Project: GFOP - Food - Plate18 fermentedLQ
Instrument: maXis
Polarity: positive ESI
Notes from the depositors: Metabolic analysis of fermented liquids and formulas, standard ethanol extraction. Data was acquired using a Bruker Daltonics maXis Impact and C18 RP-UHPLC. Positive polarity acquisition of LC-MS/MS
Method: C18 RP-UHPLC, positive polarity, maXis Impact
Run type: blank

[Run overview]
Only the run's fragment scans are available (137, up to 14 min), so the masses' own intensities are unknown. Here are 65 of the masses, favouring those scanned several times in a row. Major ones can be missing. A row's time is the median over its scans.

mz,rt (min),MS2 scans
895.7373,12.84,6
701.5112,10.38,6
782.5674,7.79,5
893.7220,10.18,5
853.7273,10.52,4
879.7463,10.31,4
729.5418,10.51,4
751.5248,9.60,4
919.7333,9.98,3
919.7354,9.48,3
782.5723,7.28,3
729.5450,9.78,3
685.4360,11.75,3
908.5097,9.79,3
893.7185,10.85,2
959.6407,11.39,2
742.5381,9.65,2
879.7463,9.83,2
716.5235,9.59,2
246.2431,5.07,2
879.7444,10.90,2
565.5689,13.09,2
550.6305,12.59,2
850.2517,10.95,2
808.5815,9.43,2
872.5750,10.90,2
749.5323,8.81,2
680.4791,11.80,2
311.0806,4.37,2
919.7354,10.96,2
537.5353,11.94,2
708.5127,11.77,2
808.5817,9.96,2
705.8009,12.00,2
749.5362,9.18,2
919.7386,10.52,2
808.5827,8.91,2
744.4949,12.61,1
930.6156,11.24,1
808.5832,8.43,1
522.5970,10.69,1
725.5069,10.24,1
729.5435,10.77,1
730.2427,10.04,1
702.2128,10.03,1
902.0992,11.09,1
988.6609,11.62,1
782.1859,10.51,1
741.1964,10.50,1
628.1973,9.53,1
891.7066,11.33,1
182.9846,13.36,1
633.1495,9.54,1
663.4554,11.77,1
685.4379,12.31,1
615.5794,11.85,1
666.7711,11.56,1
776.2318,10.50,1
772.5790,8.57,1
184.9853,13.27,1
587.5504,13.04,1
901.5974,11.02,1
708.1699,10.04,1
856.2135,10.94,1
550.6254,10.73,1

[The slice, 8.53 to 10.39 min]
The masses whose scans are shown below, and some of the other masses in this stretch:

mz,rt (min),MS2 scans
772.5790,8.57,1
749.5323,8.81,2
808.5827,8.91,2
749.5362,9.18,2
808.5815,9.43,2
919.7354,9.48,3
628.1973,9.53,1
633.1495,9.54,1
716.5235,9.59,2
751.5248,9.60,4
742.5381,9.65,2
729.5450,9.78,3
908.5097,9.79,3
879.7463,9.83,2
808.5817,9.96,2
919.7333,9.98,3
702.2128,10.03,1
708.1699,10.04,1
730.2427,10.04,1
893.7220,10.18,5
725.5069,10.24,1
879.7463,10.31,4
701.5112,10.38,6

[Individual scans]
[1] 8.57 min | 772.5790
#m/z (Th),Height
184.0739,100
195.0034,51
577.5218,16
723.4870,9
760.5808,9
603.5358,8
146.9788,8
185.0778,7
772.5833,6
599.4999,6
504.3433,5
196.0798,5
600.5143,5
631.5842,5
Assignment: Ion formula probably C43H83NO8P+.
Peak formulas, by exact mass:
- 772.5833: C43H83NO8P+ (precursor)
- 603.5358: C39H71O4+
- 600.5143: C35H71NO4P+
- 504.3433: C26H51NO6P+
- 184.0739: C5H15NO4P+

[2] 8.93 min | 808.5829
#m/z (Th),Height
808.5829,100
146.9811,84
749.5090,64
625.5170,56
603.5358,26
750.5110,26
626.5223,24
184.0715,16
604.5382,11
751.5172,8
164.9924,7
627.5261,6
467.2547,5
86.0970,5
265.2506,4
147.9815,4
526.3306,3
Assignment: C44H84NNaO8P+; most likely C44H84NO8P as [M+Na]+. No structure assigned. Likely class: Glycerophospholipids.
Peak formulas, by exact mass:
- 808.5829: C44H84NNaO8P+ (precursor)
- 749.5090: C41H75NaO8P+ loss of C3H9N
- 467.2547: C23H41NaO6P+
- 265.2506: C16H34NaO+
- 164.9924: C2H7NaO5P+
- 146.9811: C2H5NaO4P+
- 86.0970: C5H12N+

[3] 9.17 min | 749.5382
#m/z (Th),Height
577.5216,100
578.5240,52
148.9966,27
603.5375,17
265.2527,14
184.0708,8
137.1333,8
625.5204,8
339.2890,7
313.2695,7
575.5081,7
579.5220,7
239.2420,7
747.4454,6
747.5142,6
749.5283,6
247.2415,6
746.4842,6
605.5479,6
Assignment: C40H78O10P+; most likely C40H77O10P as [M+H]+. No structure assigned. Likely class: Glycerophospholipids.
Peak formulas, by exact mass:
- 749.5283: C40H78O10P+ (precursor)
- 625.5204: C34H74O7P+
- 605.5479: C39H73O4+
- 603.5375: C39H71O4+
- 577.5216: C37H69O4+
- 339.2890: C21H39O3+
- 265.2527: C18H33O+
- 247.2415: C18H31+
- 137.1333: C10H17+

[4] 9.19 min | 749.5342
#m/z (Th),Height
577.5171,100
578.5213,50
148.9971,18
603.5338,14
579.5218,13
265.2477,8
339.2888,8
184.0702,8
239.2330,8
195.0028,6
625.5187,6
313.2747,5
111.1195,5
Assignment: C40H78O10P+; most likely C40H77O10P as [M+H]+. No structure assigned.
Peak formulas, by exact mass:
- 625.5187: C34H74O7P+
- 603.5338: C39H71O4+
- 577.5171: C37H69O4+
- 339.2888: C21H39O3+
- 313.2747: C19H37O3+

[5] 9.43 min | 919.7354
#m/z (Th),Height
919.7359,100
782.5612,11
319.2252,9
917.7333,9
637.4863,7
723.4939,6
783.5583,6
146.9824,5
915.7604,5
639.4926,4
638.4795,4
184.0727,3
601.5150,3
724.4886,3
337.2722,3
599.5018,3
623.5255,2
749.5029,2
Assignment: Ion formula probably C57H100NaO7+. This scan alone may not settle the call.

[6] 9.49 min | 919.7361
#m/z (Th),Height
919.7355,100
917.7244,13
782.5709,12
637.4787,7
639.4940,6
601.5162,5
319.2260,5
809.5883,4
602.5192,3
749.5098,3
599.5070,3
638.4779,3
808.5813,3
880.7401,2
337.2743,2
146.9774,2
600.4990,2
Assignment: Ion formula probably C57H100NaO7+.

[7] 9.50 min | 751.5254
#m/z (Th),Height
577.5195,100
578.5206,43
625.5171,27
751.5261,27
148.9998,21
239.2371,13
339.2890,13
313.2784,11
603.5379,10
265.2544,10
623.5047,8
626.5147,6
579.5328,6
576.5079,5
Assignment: Tentatively CCCCCCCCC=CCCCCCCCC(=O)OCC(COP(=O)(O)OCC)OC(=O)CCCCCCCC=CCCCCCCCC or a related isomer (C41H77O8P, [M+Na]+).
Peak formulas, by exact mass:
- 751.5261: C41H77NaO8P+ (precursor)
- 603.5379: C39H71O4+
- 239.2371: C16H31O+

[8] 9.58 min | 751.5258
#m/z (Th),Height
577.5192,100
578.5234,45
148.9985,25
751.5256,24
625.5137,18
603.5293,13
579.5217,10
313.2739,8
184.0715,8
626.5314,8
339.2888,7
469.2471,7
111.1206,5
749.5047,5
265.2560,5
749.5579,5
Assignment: Tentatively CCCCCCCCC=CCCCCCCCC(=O)OCC(COP(=O)(O)OCC)OC(=O)CCCCCCCC=CCCCCCCCC or a related isomer (C41H77O8P, [M+Na]+).
Peak formulas, by exact mass:
- 751.5256: C41H77NaO8P+ (precursor)
- 313.2739: C19H37O3+

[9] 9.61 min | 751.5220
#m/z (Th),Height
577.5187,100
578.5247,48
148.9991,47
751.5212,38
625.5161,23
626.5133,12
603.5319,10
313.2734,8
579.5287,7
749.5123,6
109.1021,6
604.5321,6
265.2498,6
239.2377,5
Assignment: Tentatively CCCCCCCCC=CCCCCCCCC(=O)OCC(COP(=O)(O)OCC)OC(=O)CCCCCCCC=CCCCCCCCC or a related isomer (C41H77O8P, [M+Na]+).
Peak formulas, by exact mass:
- 751.5212: C41H77NaO8P+ (precursor)
- 313.2734: C19H37O3+
- 265.2498: C16H34NaO+
- 239.2377: C16H31O+
- 109.1021: C8H13+

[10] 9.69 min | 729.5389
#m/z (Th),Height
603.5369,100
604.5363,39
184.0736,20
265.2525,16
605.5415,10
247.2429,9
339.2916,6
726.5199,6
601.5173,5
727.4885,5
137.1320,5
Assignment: Tentatively CCCCCCCCC=CCCCCCCCC(=O)OCC(COP(=O)(O)OCC)OC(=O)CCCCCCCC=CCCCCCCCC or a related isomer (C41H77O8P, [M+H]+). Likely class: Glycerophospholipids.
Peak formulas, by exact mass:
- 603.5369: C39H71O4+
- 601.5173: C39H69O4+
- 339.2916: C21H39O3+
- 265.2525: C18H33O+
- 247.2429: C18H31+
- 137.1320: C10H17+

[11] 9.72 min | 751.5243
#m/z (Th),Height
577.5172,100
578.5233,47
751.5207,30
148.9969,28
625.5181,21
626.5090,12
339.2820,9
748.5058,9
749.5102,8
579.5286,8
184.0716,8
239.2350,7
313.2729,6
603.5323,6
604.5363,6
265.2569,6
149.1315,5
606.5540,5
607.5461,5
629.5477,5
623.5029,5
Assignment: Tentatively CCCCCCCCC=CCCCCCCCC(=O)OCC(COP(=O)(O)OCC)OC(=O)CCCCCCCC=CCCCCCCCC or a related isomer (C41H77O8P, [M+Na]+).
Peak formulas, by exact mass:
- 751.5207: C41H77NaO8P+ (precursor)
- 629.5477: C39H74NaO4+
- 313.2729: C19H37O3+
- 149.1315: C11H17+
- 148.9969: C2H7NaO4P+

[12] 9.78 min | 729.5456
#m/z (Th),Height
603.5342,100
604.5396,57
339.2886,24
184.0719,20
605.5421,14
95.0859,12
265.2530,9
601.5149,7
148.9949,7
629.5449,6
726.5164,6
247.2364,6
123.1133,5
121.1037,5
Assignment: Tentatively CCCCCCCCC=CCCCCCCCC(=O)OCC(COP(=O)(O)OCC)OC(=O)CCCCCCCC=CCCCCCCCC or a related isomer (C41H77O8P, [M+H]+). Likely class: Glycerophospholipids.
Peak formulas, by exact mass:
- 604.5396: C39H72O4+•
- 603.5342: C39H71O4+
- 339.2886: C21H39O3+
- 265.2530: C18H33O+
- 95.0859: C7H11+

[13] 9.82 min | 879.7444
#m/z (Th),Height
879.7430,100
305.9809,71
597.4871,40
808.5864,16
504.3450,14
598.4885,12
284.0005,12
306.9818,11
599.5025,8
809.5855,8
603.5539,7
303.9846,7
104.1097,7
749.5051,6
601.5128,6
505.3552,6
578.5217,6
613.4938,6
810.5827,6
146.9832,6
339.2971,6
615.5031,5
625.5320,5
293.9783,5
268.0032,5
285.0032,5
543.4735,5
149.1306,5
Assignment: Ion formula probably C57H99O6+.

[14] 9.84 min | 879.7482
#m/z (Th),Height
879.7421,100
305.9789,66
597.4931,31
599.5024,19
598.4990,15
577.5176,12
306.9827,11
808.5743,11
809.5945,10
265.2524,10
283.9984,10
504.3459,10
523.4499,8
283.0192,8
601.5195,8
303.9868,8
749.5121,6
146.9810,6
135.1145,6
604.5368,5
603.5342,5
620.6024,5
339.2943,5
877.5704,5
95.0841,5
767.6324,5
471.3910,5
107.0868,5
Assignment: Ion formula probably C57H99O6+.

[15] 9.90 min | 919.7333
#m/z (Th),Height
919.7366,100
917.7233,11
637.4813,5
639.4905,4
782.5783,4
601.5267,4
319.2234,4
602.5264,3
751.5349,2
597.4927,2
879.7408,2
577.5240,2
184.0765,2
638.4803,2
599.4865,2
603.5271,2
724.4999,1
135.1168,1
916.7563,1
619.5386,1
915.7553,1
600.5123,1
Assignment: Ion formula probably C57H100NaO7+. This scan alone may not settle the call.

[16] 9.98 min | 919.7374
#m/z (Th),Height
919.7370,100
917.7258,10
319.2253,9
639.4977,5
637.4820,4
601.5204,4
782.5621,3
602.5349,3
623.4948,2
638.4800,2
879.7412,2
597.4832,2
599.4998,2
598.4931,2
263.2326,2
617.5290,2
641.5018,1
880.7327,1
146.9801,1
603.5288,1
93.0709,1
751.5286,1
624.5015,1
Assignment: Ion formula probably C57H100NaO7+. Likely class: Glycerolipids.
Peak formulas, by exact mass:
- 919.7370: C57H100NaO7+ (precursor)
- 603.5288: C37H72NaO4+
- 597.4832: C37H66NaO4+
- 93.0709: C7H9+

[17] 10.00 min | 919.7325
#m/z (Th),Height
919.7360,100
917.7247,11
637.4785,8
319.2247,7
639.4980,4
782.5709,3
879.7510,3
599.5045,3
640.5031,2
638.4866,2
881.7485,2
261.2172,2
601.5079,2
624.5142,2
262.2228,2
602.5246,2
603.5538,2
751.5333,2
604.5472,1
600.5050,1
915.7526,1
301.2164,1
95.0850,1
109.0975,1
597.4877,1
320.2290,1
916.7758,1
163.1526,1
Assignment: Ion formula probably C57H100NaO7+. Likely class: Glycerolipids. This scan alone may not settle the call.
Peak formulas, by exact mass:
- 919.7360: C57H100NaO7+ (precursor)
- 624.5142: C41H68O4+•
- 601.5079: C35H69O7+
- 301.2164: C20H29O2+
- 261.2172: C16H30NaO+
- 95.0850: C7H11+

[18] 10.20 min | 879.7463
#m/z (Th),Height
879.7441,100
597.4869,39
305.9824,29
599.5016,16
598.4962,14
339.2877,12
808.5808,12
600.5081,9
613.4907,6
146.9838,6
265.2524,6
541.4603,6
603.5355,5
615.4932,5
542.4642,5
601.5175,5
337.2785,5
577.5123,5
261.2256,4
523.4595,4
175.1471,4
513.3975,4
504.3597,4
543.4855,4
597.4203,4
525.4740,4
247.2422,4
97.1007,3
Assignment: Ion formula probably C57H99O6+.
Peak formulas, by exact mass:
- 879.7441: C57H99O6+ (precursor)
- 603.5355: C39H71O4+
- 601.5175: C39H69O4+
- 600.5081: C39H68O4+•
- 599.5016: C39H67O4+
- 598.4962: C39H66O4+•
- 597.4869: C39H65O4+
- 541.4603: C36H61O3+
- 339.2877: C21H39O3+
- 265.2524: C18H33O+
- 247.2422: C18H31+
- 175.1471: C13H19+
- 97.1007: C7H13+

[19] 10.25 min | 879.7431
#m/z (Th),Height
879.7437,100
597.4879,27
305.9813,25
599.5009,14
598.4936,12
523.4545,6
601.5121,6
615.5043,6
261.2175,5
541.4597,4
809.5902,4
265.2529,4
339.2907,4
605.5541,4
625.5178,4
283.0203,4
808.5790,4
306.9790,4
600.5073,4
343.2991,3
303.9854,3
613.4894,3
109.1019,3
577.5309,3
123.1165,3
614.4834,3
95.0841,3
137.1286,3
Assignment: C57H99O6+; most likely C57H98O6 as [M+H]+. No structure assigned. Likely class: Glycerolipids.
Peak formulas, by exact mass:
- 879.7437: C57H99O6+ (precursor)
- 625.5178: C41H69O4+
- 605.5541: C39H73O4+
- 600.5073: C39H68O4+•
- 599.5009: C39H67O4+
- 597.4879: C39H65O4+
- 577.5309: C41H69O+
- 541.4597: C36H61O3+
- 523.4545: C36H59O2+
- 343.2991: C24H39O+
- 339.2907: C21H39O3+
- 265.2529: C18H33O+
- 123.1165: C9H15+
- 109.1019: C8H13+

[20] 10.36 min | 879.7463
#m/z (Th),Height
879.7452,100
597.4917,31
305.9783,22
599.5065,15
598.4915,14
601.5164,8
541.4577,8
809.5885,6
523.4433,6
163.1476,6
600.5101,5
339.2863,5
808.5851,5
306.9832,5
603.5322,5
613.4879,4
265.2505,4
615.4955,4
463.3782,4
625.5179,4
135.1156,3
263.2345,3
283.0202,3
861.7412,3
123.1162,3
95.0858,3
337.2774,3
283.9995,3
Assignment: C57H99O6+; most likely C57H98O6 as [M+H]+. No structure assigned.

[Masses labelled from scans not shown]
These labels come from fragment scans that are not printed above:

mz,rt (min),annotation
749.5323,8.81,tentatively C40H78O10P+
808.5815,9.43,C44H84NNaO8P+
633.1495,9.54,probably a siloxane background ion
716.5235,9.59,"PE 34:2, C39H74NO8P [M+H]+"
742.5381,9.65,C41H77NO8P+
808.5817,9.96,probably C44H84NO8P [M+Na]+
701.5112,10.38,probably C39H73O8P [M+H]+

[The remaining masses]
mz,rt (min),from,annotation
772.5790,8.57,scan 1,tentatively C43H83NO8P+
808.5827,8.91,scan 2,probably C44H84NO8P [M+Na]+
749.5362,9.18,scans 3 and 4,probably C40H77O10P [M+H]+
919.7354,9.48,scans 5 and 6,tentatively C57H100NaO7+
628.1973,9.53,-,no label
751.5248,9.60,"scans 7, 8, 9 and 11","tentatively CCCCCCCCC=CCCCCCCCC(=O)OCC(COP(=O)(O)OCC)OC(=O)CCCCCCCC=CCCCCCCCC or an isomer, C41H77O8P [M+Na]+"
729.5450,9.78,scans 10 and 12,"tentatively CCCCCCCCC=CCCCCCCCC(=O)OCC(COP(=O)(O)OCC)OC(=O)CCCCCCCC=CCCCCCCCC or an isomer, C41H77O8P [M+H]+"
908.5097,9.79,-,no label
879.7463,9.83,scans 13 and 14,tentatively C57H99O6+
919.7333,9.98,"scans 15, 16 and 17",tentatively C57H100NaO7+
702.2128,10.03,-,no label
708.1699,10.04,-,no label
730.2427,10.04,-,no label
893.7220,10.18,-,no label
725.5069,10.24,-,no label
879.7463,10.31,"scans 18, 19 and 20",probably C57H98O6 [M+H]+